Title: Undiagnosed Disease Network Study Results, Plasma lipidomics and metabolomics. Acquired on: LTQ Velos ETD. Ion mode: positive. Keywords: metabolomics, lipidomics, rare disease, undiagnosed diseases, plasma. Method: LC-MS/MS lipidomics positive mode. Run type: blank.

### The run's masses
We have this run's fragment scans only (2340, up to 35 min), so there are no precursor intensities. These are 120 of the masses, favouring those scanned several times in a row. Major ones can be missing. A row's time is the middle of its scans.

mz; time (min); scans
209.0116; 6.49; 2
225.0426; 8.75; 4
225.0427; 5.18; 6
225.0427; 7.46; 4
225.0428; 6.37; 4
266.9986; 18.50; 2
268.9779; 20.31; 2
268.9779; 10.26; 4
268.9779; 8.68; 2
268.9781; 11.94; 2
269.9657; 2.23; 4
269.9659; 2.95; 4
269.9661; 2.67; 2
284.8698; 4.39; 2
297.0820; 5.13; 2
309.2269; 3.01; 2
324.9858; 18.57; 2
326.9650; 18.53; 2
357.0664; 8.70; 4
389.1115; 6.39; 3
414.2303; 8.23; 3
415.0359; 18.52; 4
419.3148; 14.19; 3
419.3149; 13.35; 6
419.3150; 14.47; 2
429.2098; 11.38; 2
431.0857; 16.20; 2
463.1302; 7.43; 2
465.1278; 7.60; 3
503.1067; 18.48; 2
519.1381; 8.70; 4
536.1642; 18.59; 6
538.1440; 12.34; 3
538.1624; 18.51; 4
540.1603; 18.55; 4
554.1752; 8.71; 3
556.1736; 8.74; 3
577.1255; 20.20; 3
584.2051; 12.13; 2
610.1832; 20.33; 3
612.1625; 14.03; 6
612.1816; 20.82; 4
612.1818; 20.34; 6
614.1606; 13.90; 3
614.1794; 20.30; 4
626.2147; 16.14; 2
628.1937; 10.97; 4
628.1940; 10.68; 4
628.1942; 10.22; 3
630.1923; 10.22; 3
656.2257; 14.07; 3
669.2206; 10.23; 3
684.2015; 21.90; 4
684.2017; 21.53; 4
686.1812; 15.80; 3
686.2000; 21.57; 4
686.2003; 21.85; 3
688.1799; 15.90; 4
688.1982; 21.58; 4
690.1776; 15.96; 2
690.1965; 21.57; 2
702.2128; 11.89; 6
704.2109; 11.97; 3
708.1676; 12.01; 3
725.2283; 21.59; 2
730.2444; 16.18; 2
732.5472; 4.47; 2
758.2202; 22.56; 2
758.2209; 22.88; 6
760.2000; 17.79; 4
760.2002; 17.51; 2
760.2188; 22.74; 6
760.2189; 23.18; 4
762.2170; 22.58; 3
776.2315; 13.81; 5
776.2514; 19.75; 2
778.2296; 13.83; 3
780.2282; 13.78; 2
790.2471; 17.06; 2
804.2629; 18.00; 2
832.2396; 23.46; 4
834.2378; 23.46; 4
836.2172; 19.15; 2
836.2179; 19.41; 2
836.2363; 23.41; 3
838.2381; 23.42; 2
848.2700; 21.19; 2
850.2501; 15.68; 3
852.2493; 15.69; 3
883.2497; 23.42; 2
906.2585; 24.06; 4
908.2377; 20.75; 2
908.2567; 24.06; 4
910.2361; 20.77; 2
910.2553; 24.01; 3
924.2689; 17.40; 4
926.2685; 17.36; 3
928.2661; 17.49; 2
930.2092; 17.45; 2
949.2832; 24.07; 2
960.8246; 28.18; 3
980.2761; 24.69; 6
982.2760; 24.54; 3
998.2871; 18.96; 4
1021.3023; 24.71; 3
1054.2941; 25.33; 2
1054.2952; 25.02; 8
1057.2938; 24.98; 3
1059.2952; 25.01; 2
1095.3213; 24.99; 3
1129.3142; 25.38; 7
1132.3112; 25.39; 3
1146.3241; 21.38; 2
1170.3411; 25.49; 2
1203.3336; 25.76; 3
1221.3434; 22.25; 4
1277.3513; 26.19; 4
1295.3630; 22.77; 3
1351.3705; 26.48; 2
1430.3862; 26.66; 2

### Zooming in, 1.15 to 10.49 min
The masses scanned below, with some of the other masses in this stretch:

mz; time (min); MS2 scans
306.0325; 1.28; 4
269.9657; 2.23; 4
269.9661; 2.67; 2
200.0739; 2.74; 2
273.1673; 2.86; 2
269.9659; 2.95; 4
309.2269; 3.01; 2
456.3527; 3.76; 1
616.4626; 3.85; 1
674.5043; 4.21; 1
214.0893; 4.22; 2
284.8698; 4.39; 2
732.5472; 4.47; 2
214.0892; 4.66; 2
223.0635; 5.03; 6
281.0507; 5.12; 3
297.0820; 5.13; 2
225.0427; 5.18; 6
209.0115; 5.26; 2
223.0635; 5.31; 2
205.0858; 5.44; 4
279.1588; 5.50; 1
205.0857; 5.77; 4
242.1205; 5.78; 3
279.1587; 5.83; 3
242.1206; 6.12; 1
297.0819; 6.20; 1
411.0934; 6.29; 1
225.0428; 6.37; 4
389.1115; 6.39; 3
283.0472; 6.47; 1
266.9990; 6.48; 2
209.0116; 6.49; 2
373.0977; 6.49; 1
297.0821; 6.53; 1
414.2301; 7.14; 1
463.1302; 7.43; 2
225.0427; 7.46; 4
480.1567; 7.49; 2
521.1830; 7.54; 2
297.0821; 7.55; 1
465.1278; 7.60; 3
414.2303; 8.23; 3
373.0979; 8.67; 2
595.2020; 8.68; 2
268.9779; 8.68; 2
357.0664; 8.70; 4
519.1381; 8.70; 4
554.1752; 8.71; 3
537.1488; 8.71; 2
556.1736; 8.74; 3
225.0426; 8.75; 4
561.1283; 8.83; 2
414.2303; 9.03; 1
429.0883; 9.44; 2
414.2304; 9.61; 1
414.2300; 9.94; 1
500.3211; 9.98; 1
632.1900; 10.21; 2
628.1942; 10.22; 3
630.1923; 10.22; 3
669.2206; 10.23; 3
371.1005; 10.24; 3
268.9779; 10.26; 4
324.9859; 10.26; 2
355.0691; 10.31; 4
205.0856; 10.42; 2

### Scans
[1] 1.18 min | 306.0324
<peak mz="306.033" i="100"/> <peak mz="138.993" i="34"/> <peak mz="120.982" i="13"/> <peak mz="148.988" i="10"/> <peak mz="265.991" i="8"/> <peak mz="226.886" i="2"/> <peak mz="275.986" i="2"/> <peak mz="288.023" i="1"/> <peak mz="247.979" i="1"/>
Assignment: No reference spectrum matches. No formula scored well.

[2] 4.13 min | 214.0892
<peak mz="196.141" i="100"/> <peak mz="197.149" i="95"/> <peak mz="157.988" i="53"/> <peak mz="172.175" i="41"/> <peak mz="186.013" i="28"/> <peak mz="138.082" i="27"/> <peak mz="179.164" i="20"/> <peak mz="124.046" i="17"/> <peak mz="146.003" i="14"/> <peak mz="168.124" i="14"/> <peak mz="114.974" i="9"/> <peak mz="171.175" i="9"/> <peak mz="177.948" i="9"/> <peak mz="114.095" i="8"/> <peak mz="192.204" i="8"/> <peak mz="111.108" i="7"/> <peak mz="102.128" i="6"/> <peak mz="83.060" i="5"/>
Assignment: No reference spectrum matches. No formula scored well.

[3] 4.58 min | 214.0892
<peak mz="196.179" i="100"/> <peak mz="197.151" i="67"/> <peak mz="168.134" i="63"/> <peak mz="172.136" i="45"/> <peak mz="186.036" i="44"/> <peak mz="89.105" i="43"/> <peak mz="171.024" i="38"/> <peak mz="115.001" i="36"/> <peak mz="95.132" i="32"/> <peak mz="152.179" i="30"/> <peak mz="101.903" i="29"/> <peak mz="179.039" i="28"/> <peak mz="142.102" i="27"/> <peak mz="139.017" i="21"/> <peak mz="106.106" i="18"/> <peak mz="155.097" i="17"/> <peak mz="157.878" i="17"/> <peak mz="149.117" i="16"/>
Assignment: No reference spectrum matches. No formula scored well.

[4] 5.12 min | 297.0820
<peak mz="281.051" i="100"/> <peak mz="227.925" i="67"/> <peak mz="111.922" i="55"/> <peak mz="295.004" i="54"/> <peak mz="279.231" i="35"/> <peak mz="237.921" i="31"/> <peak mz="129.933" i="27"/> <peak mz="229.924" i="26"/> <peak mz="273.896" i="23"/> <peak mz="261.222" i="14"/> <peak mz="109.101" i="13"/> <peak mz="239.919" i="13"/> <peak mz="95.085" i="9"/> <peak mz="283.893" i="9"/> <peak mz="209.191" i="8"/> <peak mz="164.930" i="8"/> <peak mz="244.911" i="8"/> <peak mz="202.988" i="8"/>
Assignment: Reads as siloxane background ion. This scan alone may not settle the call.

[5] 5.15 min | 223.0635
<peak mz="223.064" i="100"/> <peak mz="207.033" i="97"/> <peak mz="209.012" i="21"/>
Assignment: Reads as siloxane background ion.

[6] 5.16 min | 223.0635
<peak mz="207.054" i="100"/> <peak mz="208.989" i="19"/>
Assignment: Reads as siloxane background ion. This scan alone may not settle the call.

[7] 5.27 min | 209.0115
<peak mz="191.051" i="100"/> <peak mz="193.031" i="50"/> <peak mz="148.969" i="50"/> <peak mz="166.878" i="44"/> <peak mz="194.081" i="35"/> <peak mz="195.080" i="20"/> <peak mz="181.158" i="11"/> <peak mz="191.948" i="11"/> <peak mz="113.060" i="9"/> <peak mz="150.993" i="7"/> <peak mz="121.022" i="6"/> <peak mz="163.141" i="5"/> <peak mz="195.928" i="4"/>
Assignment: Reads as inorganic or metal-containing ion. This scan alone may not settle the call.

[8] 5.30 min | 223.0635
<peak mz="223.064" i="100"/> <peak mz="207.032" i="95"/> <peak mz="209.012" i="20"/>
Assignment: Reads as siloxane background ion.

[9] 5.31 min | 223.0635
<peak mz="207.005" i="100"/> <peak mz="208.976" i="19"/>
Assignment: Reads as siloxane background ion. This scan alone may not settle the call.

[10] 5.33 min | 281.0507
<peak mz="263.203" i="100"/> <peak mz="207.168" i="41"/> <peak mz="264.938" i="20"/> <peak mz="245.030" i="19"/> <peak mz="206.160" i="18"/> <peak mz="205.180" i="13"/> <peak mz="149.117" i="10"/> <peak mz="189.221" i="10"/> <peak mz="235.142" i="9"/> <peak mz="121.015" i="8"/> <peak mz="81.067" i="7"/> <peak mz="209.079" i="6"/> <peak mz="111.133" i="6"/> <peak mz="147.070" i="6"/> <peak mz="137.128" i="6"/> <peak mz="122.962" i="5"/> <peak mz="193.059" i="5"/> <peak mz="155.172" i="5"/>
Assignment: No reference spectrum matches. No formula scored well. Precursor loses 2 H2O to 245.030.

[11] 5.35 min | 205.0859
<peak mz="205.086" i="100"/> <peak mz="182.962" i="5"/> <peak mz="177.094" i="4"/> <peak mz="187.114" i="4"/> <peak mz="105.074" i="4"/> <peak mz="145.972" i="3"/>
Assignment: Ion formula probably C12H13O3+. This scan alone may not settle the call.

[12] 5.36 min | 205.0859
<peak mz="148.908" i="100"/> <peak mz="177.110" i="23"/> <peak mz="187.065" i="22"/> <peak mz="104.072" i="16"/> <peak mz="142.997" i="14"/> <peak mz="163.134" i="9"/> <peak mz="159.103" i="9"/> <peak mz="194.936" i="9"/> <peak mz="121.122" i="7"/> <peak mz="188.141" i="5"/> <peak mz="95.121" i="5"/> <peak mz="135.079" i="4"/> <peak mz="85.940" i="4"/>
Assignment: Ion formula probably C12H13O3+. This scan alone may not settle the call. Much of the strong signal is not assigned to this ion.

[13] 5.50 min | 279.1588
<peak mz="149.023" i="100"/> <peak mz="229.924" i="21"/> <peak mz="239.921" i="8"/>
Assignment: C16H23O4+; most likely C16H22O4 as [M+H]+. No structure assigned. Class: Benzene and substituted derivatives. This scan alone may not settle the call.
Assigned peaks: 149.023 C8H5O3+
Structure candidates for C16H22O4 [M+H]+, most likely first: Octyl hydrogen phthalate, CCCCCCCCOC(=O)c1ccccc1C(=O)O, p=0.22; Dibutyl phthalate, CCCCOC(=O)c1ccccc1C(=O)OCCCC, p=0.06; Diisobutyl phthalate, CC(C)COC(=O)c1ccccc1C(=O)OCC(C)C, p=0.06; something else, p=0.66

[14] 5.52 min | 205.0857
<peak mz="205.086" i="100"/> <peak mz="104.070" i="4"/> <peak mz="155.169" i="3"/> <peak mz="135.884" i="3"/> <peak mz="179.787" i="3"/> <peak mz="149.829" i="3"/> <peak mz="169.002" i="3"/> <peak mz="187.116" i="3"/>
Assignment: Ion formula probably C12H13O3+. This scan alone may not settle the call.

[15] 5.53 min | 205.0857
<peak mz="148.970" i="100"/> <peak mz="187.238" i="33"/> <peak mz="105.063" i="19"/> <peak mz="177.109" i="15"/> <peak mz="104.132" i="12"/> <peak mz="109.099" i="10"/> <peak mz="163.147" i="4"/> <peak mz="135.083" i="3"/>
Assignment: Ion formula probably C12H13O3+. This scan alone may not settle the call. Much of the strong signal is not assigned to this ion.

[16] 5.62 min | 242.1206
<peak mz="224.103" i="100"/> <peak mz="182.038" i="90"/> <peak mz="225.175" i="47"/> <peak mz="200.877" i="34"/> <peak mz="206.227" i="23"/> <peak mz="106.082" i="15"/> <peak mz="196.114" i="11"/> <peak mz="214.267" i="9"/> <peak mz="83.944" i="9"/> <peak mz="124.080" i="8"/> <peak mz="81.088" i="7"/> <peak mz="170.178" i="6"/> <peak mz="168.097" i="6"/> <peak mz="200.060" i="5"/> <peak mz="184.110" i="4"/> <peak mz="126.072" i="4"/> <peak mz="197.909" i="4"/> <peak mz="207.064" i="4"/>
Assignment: Ion formula probably C12H20NO2S+. This scan alone may not settle the call. Much of the strong signal is not assigned to this ion.

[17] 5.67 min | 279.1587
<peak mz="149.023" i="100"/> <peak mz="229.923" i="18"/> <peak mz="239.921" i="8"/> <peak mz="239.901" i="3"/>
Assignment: C16H23O4+; most likely C16H22O4 as [M+H]+. No structure assigned. Class: Benzene and substituted derivatives. This scan alone may not settle the call.
Assigned peaks: 149.023 C8H5O3+

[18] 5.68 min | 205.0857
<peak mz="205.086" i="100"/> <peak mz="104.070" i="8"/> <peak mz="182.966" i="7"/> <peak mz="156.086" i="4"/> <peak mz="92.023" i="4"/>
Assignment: Ion formula probably C12H13O3+. This scan alone may not settle the call.

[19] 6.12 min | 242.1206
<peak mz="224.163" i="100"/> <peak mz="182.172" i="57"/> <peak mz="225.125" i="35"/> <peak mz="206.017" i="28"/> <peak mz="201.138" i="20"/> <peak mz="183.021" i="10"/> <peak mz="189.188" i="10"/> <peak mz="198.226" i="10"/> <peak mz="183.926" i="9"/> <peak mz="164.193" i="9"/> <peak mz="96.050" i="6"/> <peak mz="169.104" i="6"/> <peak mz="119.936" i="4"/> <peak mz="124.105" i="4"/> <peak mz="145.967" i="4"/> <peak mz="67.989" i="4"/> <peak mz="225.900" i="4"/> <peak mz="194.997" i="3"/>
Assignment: Ion formula probably C12H20NO2S+. This scan alone may not settle the call. Much of the strong signal is not assigned to this ion.

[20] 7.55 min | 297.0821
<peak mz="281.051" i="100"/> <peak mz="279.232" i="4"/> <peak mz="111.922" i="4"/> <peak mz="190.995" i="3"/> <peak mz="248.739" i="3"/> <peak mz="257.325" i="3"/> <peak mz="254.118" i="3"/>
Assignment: Likely Fluzinamide, CNC(=O)N1CC(Oc2cccc(C(F)(F)F)c2)C1 (C12H13F3N2O2, [M+Na]+).
Assigned peaks: 281.051 C11H9F3N2NaO2+ (CH4 lost)
Structure candidates for C12H13F3N2O2 [M+Na]+, most likely first: Fluzinamide, CNC(=O)N1CC(Oc2cccc(C(F)(F)F)c2)C1, p=0.87; something else, p=0.13

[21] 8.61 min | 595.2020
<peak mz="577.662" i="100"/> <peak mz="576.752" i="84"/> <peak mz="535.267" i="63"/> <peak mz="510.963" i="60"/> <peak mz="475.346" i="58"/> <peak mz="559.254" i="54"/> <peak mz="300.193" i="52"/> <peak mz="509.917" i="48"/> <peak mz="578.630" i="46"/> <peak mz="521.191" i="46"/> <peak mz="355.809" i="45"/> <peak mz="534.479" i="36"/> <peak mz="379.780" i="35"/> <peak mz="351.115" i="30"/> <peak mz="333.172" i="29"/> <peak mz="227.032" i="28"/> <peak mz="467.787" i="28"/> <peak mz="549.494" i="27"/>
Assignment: Ion formula probably C28H35O14+. Much of the strong signal is not assigned to this ion.

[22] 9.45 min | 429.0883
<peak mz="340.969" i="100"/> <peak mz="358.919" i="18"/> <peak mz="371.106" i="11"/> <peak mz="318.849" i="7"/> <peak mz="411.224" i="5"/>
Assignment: Reads as siloxane background ion. This scan alone may not settle the call.

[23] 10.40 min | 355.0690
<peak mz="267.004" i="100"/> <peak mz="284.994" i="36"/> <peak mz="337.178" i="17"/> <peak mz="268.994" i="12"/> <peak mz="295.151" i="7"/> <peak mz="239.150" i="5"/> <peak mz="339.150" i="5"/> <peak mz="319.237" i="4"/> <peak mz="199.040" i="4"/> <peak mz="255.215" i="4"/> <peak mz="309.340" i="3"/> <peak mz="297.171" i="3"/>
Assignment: Reads as siloxane background ion. This scan alone may not settle the call.

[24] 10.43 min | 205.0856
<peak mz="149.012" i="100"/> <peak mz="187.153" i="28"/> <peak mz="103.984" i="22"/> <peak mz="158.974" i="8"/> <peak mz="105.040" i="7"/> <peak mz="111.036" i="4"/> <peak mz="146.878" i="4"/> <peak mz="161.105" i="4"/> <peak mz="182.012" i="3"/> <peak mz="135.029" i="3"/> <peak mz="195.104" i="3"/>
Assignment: Ion formula probably C12H13O3+. This scan alone may not settle the call. Much of the strong signal is not assigned to this ion.

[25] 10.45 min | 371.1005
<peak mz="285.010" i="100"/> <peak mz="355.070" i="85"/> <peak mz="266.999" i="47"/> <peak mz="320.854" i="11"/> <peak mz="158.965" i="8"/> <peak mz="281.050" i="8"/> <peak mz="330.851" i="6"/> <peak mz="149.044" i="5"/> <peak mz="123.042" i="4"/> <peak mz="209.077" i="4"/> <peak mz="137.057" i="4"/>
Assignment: Reads as siloxane background ion.

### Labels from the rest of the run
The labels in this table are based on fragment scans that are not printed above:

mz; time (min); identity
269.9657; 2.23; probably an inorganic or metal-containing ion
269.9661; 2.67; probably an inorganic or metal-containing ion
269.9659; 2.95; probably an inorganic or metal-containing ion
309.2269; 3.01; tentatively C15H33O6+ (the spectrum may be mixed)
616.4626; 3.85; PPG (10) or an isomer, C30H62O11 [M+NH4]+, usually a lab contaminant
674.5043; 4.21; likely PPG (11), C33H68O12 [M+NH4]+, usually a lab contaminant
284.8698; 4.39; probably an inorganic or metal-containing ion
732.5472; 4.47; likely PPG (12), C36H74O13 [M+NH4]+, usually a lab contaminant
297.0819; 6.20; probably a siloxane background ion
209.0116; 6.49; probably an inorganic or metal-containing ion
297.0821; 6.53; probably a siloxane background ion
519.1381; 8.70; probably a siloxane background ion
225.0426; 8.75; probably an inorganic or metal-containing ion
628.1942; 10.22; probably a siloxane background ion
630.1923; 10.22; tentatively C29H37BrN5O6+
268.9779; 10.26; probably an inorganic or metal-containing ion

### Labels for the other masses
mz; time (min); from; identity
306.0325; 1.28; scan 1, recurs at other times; not assigned (perhaps background, or a peak's tail)
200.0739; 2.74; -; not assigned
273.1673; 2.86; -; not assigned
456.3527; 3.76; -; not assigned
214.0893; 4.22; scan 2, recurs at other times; not assigned (perhaps background, or a peak's tail)
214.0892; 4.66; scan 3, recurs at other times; not assigned (perhaps background, or a peak's tail)
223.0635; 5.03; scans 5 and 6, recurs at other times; probably a siloxane background ion (perhaps background, or a peak's tail)
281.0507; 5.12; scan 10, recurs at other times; not assigned (perhaps background, or a peak's tail)
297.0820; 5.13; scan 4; probably a siloxane background ion
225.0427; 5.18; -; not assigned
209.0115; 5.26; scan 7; probably an inorganic or metal-containing ion
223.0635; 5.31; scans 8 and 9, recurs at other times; probably a siloxane background ion (perhaps background, or a peak's tail)
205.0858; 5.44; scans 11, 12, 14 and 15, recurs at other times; tentatively C12H13O3+ (perhaps background, or a peak's tail)
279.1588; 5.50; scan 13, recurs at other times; probably C16H22O4 [M+H]+ (perhaps background, or a peak's tail)
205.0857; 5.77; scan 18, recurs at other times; tentatively C12H13O3+ (perhaps background, or a peak's tail)
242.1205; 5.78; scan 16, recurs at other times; tentatively C12H20NO2S+ (the spectrum may be mixed) (perhaps background, or a peak's tail)
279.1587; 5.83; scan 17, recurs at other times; probably C16H22O4 [M+H]+ (perhaps background, or a peak's tail)
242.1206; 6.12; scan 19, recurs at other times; tentatively C12H20NO2S+ (the spectrum may be mixed) (perhaps background, or a peak's tail)
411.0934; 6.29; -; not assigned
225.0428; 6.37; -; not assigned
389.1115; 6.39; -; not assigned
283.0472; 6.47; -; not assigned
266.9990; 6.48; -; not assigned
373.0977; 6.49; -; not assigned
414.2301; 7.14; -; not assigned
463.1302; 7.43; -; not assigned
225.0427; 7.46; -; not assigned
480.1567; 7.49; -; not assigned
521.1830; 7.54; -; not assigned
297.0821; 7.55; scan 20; likely Fluzinamide, C12H13F3N2O2 [M+Na]+
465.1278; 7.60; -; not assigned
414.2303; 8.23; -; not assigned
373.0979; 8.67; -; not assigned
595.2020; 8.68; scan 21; tentatively C28H35O14+ (the spectrum may be mixed)
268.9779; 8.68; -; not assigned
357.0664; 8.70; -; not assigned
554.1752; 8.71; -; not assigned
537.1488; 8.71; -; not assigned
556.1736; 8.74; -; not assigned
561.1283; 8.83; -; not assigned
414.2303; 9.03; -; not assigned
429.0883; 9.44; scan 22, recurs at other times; probably a siloxane background ion (perhaps background, or a peak's tail)
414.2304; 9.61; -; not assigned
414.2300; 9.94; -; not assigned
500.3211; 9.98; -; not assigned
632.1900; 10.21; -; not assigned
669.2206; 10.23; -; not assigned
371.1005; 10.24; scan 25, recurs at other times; probably a siloxane background ion (perhaps background, or a peak's tail)
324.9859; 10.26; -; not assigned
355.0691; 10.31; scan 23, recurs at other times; probably a siloxane background ion (perhaps background, or a peak's tail)
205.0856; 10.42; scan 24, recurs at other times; tentatively C12H13O3+ (the spectrum may be mixed) (perhaps background, or a peak's tail)